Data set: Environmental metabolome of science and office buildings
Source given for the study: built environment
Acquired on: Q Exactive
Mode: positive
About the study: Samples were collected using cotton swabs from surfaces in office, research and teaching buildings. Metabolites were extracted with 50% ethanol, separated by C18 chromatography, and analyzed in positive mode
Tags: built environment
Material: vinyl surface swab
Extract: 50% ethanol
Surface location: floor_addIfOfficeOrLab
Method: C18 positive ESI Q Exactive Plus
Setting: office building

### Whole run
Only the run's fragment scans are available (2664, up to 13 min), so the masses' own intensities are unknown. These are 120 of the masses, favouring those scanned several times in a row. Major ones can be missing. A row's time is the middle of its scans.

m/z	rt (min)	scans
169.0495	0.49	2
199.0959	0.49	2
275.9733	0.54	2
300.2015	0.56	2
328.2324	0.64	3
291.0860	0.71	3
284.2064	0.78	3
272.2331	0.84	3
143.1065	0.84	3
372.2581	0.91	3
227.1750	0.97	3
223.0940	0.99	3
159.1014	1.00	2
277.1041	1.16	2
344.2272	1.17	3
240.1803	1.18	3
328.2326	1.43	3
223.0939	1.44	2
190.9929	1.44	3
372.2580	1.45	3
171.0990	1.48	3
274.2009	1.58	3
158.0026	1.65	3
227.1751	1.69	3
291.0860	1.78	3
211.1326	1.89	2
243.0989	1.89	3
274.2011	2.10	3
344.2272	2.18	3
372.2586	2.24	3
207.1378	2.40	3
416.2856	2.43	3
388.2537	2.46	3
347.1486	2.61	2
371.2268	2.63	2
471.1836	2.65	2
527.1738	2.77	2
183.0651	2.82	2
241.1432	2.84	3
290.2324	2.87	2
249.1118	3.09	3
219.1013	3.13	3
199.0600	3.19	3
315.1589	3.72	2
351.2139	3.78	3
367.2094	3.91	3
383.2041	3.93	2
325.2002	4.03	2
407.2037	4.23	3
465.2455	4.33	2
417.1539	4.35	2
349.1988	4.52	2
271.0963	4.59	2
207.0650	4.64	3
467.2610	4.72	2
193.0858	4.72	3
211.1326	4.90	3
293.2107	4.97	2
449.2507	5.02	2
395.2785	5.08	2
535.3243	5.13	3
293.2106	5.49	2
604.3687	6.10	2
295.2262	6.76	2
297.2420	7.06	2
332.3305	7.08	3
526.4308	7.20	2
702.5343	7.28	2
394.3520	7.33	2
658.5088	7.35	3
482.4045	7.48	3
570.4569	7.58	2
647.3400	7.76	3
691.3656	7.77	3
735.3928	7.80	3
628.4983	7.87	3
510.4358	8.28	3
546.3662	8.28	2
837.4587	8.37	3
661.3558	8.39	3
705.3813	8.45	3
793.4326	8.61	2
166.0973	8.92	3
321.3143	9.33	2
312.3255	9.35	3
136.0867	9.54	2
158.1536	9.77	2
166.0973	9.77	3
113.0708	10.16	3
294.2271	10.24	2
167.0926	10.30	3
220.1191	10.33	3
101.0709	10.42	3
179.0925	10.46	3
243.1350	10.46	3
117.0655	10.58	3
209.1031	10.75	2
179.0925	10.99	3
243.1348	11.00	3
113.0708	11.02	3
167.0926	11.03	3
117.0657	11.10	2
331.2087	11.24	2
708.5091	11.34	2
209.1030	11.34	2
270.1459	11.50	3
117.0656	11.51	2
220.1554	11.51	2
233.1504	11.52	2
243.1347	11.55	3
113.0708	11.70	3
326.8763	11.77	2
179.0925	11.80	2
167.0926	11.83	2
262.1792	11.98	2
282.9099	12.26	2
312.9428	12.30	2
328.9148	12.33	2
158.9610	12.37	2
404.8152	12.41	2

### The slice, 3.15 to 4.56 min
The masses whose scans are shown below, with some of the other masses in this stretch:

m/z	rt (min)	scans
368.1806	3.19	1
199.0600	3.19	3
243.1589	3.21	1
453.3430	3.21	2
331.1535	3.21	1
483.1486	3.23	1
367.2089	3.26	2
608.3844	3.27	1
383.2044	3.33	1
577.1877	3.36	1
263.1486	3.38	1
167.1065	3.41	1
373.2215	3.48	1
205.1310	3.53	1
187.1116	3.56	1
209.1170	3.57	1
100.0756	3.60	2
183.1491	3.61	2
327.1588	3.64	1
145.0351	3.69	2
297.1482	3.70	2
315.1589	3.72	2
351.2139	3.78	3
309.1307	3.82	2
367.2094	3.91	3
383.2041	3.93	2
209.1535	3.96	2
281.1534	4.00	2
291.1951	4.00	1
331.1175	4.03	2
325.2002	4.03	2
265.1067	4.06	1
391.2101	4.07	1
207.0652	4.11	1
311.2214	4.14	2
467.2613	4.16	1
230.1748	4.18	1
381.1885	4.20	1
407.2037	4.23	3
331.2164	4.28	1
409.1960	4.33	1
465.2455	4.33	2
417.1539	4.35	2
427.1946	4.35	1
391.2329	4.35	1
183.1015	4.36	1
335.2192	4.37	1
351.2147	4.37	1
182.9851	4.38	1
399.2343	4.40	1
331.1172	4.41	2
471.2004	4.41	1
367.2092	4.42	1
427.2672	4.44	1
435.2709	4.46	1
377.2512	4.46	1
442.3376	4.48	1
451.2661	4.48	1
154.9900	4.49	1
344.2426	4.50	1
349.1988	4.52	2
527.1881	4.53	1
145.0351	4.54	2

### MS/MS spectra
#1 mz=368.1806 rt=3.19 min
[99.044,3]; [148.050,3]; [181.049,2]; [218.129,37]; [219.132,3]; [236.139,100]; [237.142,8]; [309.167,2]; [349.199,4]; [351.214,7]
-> Ion C17H26N3O6+, likely [M+H]+ of C17H25N3O6; structure open. Class: Pyrimidine nucleosides.
Ranked candidates for C17H25N3O6 [M+H]+:
- 0.15 CCCCCC(O)c1cnc2ccn(C3OC(CO)C(O)C3O)c(=O)n12 (in silico)
- 0.85 none of these
Peak formulas, by exact mass:
- 218.129 C12H16N3O+
- 236.139 C12H18N3O2+

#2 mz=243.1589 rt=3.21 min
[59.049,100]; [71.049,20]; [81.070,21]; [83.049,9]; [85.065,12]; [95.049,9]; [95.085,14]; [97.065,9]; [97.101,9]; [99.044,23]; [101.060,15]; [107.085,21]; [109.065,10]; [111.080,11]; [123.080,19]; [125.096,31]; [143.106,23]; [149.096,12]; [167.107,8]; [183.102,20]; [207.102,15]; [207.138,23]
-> Composition C13H23O4+; not identified further.
Peak formulas, by exact mass:
- 59.049 C3H7O+
- 71.049 C4H7O+
- 81.070 C6H9+
- 83.049 C5H7O+
- 85.065 C5H9O+
- 95.049 C6H7O+
- 95.085 C7H11+
- 97.065 C6H9O+
- 97.101 C7H13+
- 99.044 C5H7O2+
- 101.060 C5H9O2+
- 107.085 C8H11+
- 109.065 C7H9O+
- 111.080 C7H11O+
- 123.080 C8H11O+
- 125.096 C8H13O+
- 143.106 C8H15O2+
- 149.096 C10H13O+
- 167.107 C10H15O2+
- 183.102 C10H15O3+
- 207.138 C13H19O2+

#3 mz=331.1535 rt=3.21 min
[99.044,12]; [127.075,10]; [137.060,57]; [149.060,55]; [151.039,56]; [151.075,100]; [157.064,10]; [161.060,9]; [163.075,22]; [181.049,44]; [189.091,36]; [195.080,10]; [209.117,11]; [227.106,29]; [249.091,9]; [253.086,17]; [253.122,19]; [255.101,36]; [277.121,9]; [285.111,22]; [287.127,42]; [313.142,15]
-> Composition C19H23O5+; not identified further.
Peak formulas, by exact mass:
- 99.044 C5H7O2+
- 127.075 C7H11O2+
- 137.060 C8H9O2+
- 149.060 C9H9O2+
- 151.039 C8H7O3+
- 151.075 C9H11O2+
- 157.064 C11H9O+
- 161.060 C10H9O2+
- 163.075 C10H11O2+
- 181.049 C9H9O4+
- 189.091 C12H13O2+
- 195.080 C14H11O+
- 209.117 C12H17O3+
- 227.106 C15H15O2+
- 249.091 C17H13O2+
- 253.086 C16H13O3+
- 253.122 C17H17O2+
- 255.101 C16H15O3+
- 277.121 C19H17O2+
- 285.111 C17H17O4+
- 287.127 C17H19O4+
- 313.142 C19H21O4+

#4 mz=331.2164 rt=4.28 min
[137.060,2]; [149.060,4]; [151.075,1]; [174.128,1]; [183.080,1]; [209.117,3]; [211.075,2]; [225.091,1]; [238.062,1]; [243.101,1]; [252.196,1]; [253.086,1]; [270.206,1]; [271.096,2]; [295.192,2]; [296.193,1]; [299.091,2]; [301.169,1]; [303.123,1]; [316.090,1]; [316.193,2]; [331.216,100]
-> Low-mass fragments fit 174.128 C12H16N+. Formula: undetermined. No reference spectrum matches.

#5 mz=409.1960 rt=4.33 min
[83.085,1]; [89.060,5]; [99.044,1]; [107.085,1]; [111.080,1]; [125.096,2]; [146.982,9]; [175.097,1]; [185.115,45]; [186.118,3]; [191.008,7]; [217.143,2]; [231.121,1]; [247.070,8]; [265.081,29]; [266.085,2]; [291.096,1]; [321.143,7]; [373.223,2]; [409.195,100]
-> Tentatively bis[2-(2-butoxyethoxy)ethyl] hydrogen phosphate, CCCCOCCOCCOP(=O)(O)OCCOCCOCCCC or a related isomer (C16H35O8P, [M+Na]+).
Ranked candidates for C16H35O8P [M+Na]+:
- 0.38 bis[2-(2-butoxyethoxy)ethyl] hydrogen phosphate, CCCCOCCOCCOP(=O)(O)OCCOCCOCCCC
- 0.04 bis(2-hexylperoxyethyl) hydrogen phosphate, CCCCCCOOCCOP(=O)(O)OCCOOCCCCCC
- 0.58 none of these
Peak formulas, by exact mass:
- 89.060 C4H9O2+
- 146.982 C2H5NaO4P+
- 185.115 C8H18NaO3+
- 191.008 C4H9NaO5P+
- 217.143 C11H21O4+
- 247.070 C8H17NaO5P+
- 265.081 C8H19NaO6P+
- 321.143 C12H27NaO6P+
- 409.195 C16H35NaO8P+ (precursor)

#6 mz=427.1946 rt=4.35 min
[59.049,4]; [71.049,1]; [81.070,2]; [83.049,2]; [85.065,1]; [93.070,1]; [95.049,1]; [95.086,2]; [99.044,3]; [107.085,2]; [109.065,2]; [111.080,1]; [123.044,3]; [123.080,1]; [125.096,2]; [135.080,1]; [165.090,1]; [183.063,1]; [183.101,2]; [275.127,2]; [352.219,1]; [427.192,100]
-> Ion formula probably C19H32NaO9+. This scan alone may not settle the call.
Peak formulas, by exact mass:
- 59.049 C3H7O+
- 71.049 C4H7O+
- 81.070 C6H9+
- 83.049 C5H7O+
- 85.065 C5H9O+
- 93.070 C7H9+
- 95.049 C6H7O+
- 95.086 C7H11+
- 99.044 C5H7O2+
- 107.085 C8H11+
- 109.065 C7H9O+
- 111.080 C7H11O+
- 123.044 C7H7O2+
- 123.080 C8H11O+
- 125.096 C8H13O+
- 135.080 C9H11O+
- 165.090 C10H13O2+
- 183.063 C7H12NaO4+
- 183.101 C10H15O3+
- 275.127 C16H19O4+
- 427.192 C19H32NaO9+ (precursor)

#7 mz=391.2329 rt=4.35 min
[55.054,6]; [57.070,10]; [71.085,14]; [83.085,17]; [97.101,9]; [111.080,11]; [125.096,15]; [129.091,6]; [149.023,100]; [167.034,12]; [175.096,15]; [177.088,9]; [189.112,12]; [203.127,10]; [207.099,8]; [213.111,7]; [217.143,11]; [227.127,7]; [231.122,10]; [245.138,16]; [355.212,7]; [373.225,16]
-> Ion formula probably C19H35O8+.
Peak formulas, by exact mass:
- 55.054 C4H7+
- 57.070 C4H9+
- 71.085 C5H11+
- 83.085 C6H11+
- 97.101 C7H13+
- 111.080 C7H11O+
- 125.096 C8H13O+
- 129.091 C7H13O2+
- 149.023 C8H5O3+
- 167.034 C8H7O4+
- 175.096 C8H15O4+
- 189.112 C9H17O4+
- 203.127 C10H19O4+
- 213.111 C11H17O4+
- 217.143 C11H21O4+
- 227.127 C12H19O4+
- 231.122 C11H19O5+
- 245.138 C12H21O5+
- 355.212 C19H31O6+

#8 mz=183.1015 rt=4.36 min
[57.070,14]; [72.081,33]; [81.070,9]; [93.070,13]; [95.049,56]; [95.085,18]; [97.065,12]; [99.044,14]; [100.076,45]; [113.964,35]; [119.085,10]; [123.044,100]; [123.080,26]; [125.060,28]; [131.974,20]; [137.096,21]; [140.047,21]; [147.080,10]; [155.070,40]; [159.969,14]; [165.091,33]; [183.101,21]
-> Ion C10H15O3+, likely [M+H]+ of C10H14O3; structure open.
Ranked candidates for C10H14O3 [M+H]+:
- 0.10 Ramulosin, CC1CC2CCCC(O)=C2C(=O)O1
- 0.05 Xylariolide F, Cc1oc(=O)ccc1CCC(C)O
- 0.85 none of these
Peak formulas, by exact mass:
- 57.070 C4H9+
- 81.070 C6H9+
- 93.070 C7H9+
- 95.049 C6H7O+
- 95.085 C7H11+
- 97.065 C6H9O+
- 99.044 C5H7O2+
- 119.085 C9H11+
- 123.044 C7H7O2+
- 123.080 C8H11O+
- 125.060 C7H9O2+
- 137.096 C9H13O+
- 140.047 C7H8O3+•
- 147.080 C10H11O+
- 155.070 C8H11O3+
- 165.091 C10H13O2+
- 183.101 C10H15O3+ (precursor)

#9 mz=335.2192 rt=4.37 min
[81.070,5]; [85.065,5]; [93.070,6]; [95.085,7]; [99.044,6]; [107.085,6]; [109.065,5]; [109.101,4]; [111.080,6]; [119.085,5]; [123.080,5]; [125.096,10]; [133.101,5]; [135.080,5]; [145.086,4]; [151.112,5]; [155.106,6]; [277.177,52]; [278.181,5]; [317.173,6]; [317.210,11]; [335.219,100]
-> Ion formula probably C18H32NaO4+. This spectrum alone may not be enough to confirm it.
Peak formulas, by exact mass:
- 81.070 C6H9+
- 85.065 C5H9O+
- 93.070 C7H9+
- 95.085 C7H11+
- 99.044 C5H7O2+
- 107.085 C8H11+
- 109.065 C7H9O+
- 109.101 C8H13+
- 111.080 C7H11O+
- 119.085 C9H11+
- 123.080 C8H11O+
- 125.096 C8H13O+
- 133.101 C10H13+
- 135.080 C9H11O+
- 145.086 C7H13O3+
- 151.112 C10H15O+
- 155.106 C9H15O2+
- 277.177 C15H26NaO3+
- 335.219 C18H32NaO4+ (precursor)

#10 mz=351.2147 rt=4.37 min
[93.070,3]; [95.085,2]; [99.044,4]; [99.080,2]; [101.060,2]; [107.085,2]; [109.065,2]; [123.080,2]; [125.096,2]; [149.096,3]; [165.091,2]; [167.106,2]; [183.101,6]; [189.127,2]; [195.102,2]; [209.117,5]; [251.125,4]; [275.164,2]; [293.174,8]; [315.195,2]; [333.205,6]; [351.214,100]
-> Precursor loses H2O to 333.205, 2 H2O to 315.195. Low-mass fragments fit 149.096 C10H13O+, 125.096 C8H13O+, 123.080 C8H11O+, 109.065 C7H9O+, 107.085 C8H11+, 101.060 C5H9O2+, 99.080 C6H11O+, 99.044 C5H7O2+, 95.085 C7H11+, 93.070 C7H9+. Formula: undetermined. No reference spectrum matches. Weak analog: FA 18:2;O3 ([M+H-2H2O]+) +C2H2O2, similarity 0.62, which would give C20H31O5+.

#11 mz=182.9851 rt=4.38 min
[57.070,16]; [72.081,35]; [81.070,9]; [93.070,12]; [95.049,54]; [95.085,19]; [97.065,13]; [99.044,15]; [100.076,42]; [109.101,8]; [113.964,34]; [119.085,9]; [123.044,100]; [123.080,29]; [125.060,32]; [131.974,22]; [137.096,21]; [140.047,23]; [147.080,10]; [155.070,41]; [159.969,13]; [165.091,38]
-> Probably not a sample metabolite as such: iron adduct ion, FeC5H7N2O2+. This scan alone may not settle the call.

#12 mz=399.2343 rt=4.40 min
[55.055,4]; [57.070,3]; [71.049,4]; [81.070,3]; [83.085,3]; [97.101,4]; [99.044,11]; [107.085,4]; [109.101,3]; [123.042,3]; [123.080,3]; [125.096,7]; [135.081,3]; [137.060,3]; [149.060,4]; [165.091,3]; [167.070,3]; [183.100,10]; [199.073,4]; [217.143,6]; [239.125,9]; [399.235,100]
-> Ion C19H36NaO7+, likely [M+Na]+ of C19H36O7; structure open.
Peak formulas, by exact mass:
- 55.055 C4H7+
- 57.070 C4H9+
- 71.049 C4H7O+
- 81.070 C6H9+
- 83.085 C6H11+
- 97.101 C7H13+
- 99.044 C5H7O2+
- 107.085 C8H11+
- 109.101 C8H13+
- 123.042 C5H8NaO2+
- 123.080 C8H11O+
- 125.096 C8H13O+
- 135.081 C9H11O+
- 137.060 C8H9O2+
- 149.060 C9H9O2+
- 165.091 C10H13O2+
- 167.070 C9H11O3+
- 183.100 C8H16NaO3+
- 217.143 C11H21O4+
- 239.125 C11H20NaO4+
- 399.235 C19H36NaO7+ (precursor)

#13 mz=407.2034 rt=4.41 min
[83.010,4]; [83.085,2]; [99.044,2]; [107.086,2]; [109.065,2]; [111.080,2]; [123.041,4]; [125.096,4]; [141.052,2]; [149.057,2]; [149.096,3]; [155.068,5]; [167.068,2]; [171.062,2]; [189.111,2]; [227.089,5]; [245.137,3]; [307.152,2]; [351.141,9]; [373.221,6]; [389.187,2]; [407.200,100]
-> Precursor loses C4H8 to 351.141. Low-mass fragments fit 149.096 C10H13O+, 125.096 C8H13O+, 111.080 C7H11O+, 109.065 C7H9O+, 107.086 C8H11+, 99.044 C5H7O2+, 83.085 C6H11+. Formula: undetermined. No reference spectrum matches.

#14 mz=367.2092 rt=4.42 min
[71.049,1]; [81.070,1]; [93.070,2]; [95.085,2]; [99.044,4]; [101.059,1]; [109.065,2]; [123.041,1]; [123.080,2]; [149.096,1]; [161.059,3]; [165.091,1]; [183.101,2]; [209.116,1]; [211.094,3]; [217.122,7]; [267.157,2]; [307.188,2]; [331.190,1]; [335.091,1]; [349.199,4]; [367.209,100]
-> Ion formula probably C18H32NaO6+. This scan alone may not settle the call.
Peak formulas, by exact mass:
- 71.049 C4H7O+
- 81.070 C6H9+
- 93.070 C7H9+
- 95.085 C7H11+
- 99.044 C5H7O2+
- 101.059 C5H9O2+
- 109.065 C7H9O+
- 123.041 C5H8NaO2+
- 123.080 C8H11O+
- 149.096 C10H13O+
- 161.059 C10H9O2+
- 165.091 C10H13O2+
- 183.101 C10H15O3+
- 211.094 C9H16NaO4+
- 267.157 C13H24NaO4+
- 307.188 C16H28NaO4+
- 349.199 C18H30NaO5+
- 367.209 C18H32NaO6+ (precursor)

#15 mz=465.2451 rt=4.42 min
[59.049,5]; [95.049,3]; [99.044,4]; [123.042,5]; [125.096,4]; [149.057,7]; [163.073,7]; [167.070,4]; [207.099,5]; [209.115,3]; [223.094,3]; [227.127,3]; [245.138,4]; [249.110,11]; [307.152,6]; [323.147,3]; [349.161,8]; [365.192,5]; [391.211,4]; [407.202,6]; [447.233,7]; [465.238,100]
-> Formula candidates: C23H38NaO8+ 0.69. The first would be C23H38O8 as [M+Na]+. If C23H38NaO8+: assigned ions: 391.211 C22H31O6+, 365.192 C18H30NaO6+, 349.161 C17H26NaO6+, 323.147 C15H24NaO6+, 307.152 C15H24NaO5+, 249.110 C12H18NaO4+, 245.138 C12H21O5+, 227.127 C12H19O4+, 223.094 C10H16NaO4+, 209.115 C10H18NaO3+, 207.099 C10H16NaO3+, 167.070 C9H11O3+, 163.073 C8H12NaO2+, 149.057 C7H10NaO2+, 125.096 C8H13O+, 123.042 C5H8NaO2+, 99.044 C5H7O2+, 95.049 C6H7O+, 59.049 C3H7O+. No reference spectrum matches.

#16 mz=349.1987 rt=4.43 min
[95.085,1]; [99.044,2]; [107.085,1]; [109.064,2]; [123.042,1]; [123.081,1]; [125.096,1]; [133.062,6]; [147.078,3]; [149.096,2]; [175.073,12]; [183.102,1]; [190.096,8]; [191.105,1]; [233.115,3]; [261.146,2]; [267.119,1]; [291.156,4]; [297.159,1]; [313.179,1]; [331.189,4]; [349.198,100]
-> Ion formula probably C18H30NaO5+.
Peak formulas, by exact mass:
- 95.085 C7H11+
- 99.044 C5H7O2+
- 107.085 C8H11+
- 109.064 C7H9O+
- 123.042 C5H8NaO2+
- 123.081 C8H11O+
- 125.096 C8H13O+
- 133.062 C7H10NaO+
- 147.078 C8H12NaO+
- 149.096 C10H13O+
- 175.073 C9H12NaO2+
- 183.102 C10H15O3+
- 233.115 C12H18NaO3+
- 261.146 C14H22NaO3+
- 291.156 C15H24NaO4+
- 331.189 C18H28NaO4+
- 349.198 C18H30NaO5+ (precursor)

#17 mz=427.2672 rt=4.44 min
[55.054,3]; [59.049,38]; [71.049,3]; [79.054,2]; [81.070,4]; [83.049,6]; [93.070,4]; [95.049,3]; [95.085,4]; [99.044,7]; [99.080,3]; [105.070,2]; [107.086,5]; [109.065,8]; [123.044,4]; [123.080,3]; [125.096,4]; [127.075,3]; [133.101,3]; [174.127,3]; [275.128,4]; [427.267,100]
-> Low-mass fragments fit 174.127 C12H16N+, 133.101 C10H13+, 127.075 C7H11O2+, 125.096 C8H13O+, 123.080 C8H11O+, 123.044 C7H7O2+, 109.065 C7H9O+, 107.086 C8H11+, 105.070 C8H9+, 99.080 C6H11O+, 99.044 C5H7O2+, 95.085 C7H11+, 95.049 C6H7O+, 93.070 C7H9+, 83.049 C5H7O+, 81.070 C6H9+, 79.054 C6H7+, 71.049 C4H7O+, 59.049 C3H7O+, 55.054 C4H7+. Formula candidates: C23H39O7+ 0.23. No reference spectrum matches. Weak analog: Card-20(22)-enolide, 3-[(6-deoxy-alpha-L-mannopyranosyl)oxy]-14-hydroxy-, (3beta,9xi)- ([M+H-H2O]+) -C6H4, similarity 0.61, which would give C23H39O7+.

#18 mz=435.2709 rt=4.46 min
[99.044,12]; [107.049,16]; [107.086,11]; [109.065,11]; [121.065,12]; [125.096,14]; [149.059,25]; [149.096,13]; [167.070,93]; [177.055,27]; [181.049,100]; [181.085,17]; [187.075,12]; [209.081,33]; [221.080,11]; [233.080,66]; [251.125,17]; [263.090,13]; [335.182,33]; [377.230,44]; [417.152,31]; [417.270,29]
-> Low-mass fragments fit 149.096 C10H13O+, 125.096 C8H13O+, 121.065 C8H9O+, 109.065 C7H9O+, 107.086 C8H11+, 107.049 C7H7O+, 99.044 C5H7O2+. Formula: undetermined. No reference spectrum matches.

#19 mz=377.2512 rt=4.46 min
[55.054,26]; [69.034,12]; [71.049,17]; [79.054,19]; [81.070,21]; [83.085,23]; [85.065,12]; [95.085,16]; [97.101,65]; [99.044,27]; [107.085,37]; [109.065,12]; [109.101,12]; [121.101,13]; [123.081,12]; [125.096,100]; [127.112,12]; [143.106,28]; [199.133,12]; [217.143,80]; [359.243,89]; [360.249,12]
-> Elutes with scan 12, and together they fit one molecule, C19H36O7, as [M+Na]+ there and [M+H]+ here. The ion is then C19H37O7+.
Peak formulas, by exact mass:
- 55.054 C4H7+
- 69.034 C4H5O+
- 71.049 C4H7O+
- 79.054 C6H7+
- 81.070 C6H9+
- 83.085 C6H11+
- 85.065 C5H9O+
- 95.085 C7H11+
- 97.101 C7H13+
- 99.044 C5H7O2+
- 107.085 C8H11+
- 109.065 C7H9O+
- 109.101 C8H13+
- 121.101 C9H13+
- 123.081 C8H11O+
- 125.096 C8H13O+
- 127.112 C8H15O+
- 143.106 C8H15O2+
- 199.133 C11H19O3+
- 217.143 C11H21O4+
- 359.243 C19H35O6+

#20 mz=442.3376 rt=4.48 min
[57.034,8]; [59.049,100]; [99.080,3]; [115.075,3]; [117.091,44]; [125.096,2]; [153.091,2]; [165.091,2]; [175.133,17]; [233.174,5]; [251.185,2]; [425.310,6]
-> [M+NH4]+ of C21H44O8, probably PPG (7), CC(O)COC(C)COC(C)COC(C)COC(C)COC(C)COC(C)CO. Class: Organooxygen compounds.
Ranked candidates for C21H44O8 [M+NH4]+:
- 0.85 PPG (7), CC(O)COC(C)COC(C)COC(C)COC(C)COC(C)COC(C)CO
- 0.03 CC(O)COCC(C)OCC(C)OCC(C)OCC(C)OCC(C)OCC(C)O
- 0.12 none of these
Peak formulas, by exact mass:
- 57.034 C3H5O+
- 59.049 C3H7O+
- 117.091 C6H13O2+
- 175.133 C9H19O3+
- 233.174 C12H25O4+
- 425.310 C21H45O8+

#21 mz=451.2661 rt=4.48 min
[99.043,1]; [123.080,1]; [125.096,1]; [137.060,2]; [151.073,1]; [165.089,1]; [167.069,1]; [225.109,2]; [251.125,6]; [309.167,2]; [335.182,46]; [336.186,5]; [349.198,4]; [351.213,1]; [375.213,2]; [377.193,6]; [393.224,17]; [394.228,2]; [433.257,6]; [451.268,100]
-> Ion formula probably C23H40NaO7+. This scan alone may not settle the call.
Peak formulas, by exact mass:
- 225.109 C10H18NaO4+
- 251.125 C12H20NaO4+
- 309.167 C15H26NaO5+
- 335.182 C17H28NaO5+
- 349.198 C18H30NaO5+
- 375.213 C20H32NaO5+
- 377.193 C19H30NaO6+
- 393.224 C20H34NaO6+
- 451.268 C23H40NaO7+ (precursor)

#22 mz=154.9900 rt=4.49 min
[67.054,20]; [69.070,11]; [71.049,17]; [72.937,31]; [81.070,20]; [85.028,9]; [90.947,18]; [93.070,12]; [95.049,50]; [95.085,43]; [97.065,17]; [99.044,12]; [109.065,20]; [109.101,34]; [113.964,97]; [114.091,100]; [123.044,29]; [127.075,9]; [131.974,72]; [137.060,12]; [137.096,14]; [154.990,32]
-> Probably not a sample metabolite as such: iron adduct ion, FeC4H7N2O+. This scan alone may not settle the call.

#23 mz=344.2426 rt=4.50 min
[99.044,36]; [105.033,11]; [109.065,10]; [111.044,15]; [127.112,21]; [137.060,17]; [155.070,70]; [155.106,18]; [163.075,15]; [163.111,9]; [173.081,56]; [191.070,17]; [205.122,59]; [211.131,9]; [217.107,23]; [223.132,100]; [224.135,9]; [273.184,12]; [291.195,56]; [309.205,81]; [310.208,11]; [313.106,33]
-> Ion C18H34NO5+, likely [M+NH4]+ of C18H30O5; structure open.
Peak formulas, by exact mass:
- 99.044 C5H7O2+
- 105.033 C7H5O+
- 109.065 C7H9O+
- 111.044 C6H7O2+
- 127.112 C8H15O+
- 137.060 C8H9O2+
- 155.070 C8H11O3+
- 155.106 C9H15O2+
- 163.075 C10H11O2+
- 163.111 C11H15O+
- 173.081 C8H13O4+
- 217.107 C10H17O5+
- 273.184 C18H25O2+
- 291.195 C18H27O3+
- 309.205 C18H29O4+

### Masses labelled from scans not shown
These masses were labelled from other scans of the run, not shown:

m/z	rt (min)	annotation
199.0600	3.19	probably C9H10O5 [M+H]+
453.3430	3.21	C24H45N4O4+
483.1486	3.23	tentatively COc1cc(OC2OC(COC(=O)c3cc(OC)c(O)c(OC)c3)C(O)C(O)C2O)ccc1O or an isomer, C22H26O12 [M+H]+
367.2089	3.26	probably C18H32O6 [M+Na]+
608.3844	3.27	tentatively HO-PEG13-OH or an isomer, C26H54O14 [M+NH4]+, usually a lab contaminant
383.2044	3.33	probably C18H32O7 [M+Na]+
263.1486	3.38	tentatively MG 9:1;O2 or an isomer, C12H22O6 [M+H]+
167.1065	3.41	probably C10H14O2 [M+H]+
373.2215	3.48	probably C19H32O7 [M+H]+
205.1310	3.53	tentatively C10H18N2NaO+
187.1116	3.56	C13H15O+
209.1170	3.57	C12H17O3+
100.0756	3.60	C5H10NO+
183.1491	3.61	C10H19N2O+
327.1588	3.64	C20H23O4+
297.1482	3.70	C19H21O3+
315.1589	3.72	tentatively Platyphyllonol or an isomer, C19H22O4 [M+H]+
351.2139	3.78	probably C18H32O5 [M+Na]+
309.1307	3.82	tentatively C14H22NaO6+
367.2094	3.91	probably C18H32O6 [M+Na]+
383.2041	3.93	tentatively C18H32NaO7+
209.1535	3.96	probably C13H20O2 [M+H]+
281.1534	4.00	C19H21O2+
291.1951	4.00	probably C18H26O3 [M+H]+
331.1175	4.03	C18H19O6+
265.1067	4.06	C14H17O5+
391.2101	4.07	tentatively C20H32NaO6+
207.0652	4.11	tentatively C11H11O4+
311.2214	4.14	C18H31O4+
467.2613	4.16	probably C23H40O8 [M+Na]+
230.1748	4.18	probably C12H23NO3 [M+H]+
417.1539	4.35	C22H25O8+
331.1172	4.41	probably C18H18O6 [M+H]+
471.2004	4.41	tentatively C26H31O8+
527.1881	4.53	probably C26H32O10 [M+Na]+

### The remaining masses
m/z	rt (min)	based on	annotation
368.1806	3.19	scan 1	probably C17H25N3O6 [M+H]+
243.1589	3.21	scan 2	C13H23O4+
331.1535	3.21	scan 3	C19H23O5+
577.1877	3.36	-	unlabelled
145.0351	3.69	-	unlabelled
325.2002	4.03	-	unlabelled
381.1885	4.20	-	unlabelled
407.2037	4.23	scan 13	unlabelled
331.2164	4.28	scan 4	unlabelled
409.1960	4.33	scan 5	tentatively bis[2-(2-butoxyethoxy)ethyl] hydrogen phosphate or an isomer, C16H35O8P [M+Na]+, usually a lab contaminant
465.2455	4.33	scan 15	unlabelled
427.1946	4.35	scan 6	tentatively C19H32NaO9+
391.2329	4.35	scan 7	tentatively C19H35O8+
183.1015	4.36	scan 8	probably C10H14O3 [M+H]+
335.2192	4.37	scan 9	tentatively C18H32NaO4+
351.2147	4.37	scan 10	unlabelled
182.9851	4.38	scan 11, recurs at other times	probably an iron adduct ion (perhaps background, or a peak's tail)
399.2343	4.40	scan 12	probably C19H36O7 [M+Na]+
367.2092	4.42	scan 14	tentatively C18H32NaO6+
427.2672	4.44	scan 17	unlabelled
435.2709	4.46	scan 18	unlabelled
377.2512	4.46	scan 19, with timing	probably [M+H]+ of the molecule that gives 399.2343 (C19H36O7)
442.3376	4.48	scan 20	likely PPG (7), C21H44O8 [M+NH4]+, usually a lab contaminant
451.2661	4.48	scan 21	tentatively C23H40NaO7+
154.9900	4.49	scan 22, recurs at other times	probably an iron adduct ion (perhaps background, or a peak's tail)
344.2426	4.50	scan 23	probably C18H30O5 [M+NH4]+
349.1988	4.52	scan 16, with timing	probably [M+Na]+ of the molecule that gives 344.2426 (C18H30O5)
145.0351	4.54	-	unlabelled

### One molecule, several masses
- At 4.40 min, 2 masses probably come from one molecule, C19H36O7: 399.2343 [M+Na]+ and 377.2512 [M+H]+.
- At 4.50 min, 2 masses probably come from one molecule, C18H30O5: 344.2426 [M+NH4]+ and 349.1988 [M+Na]+.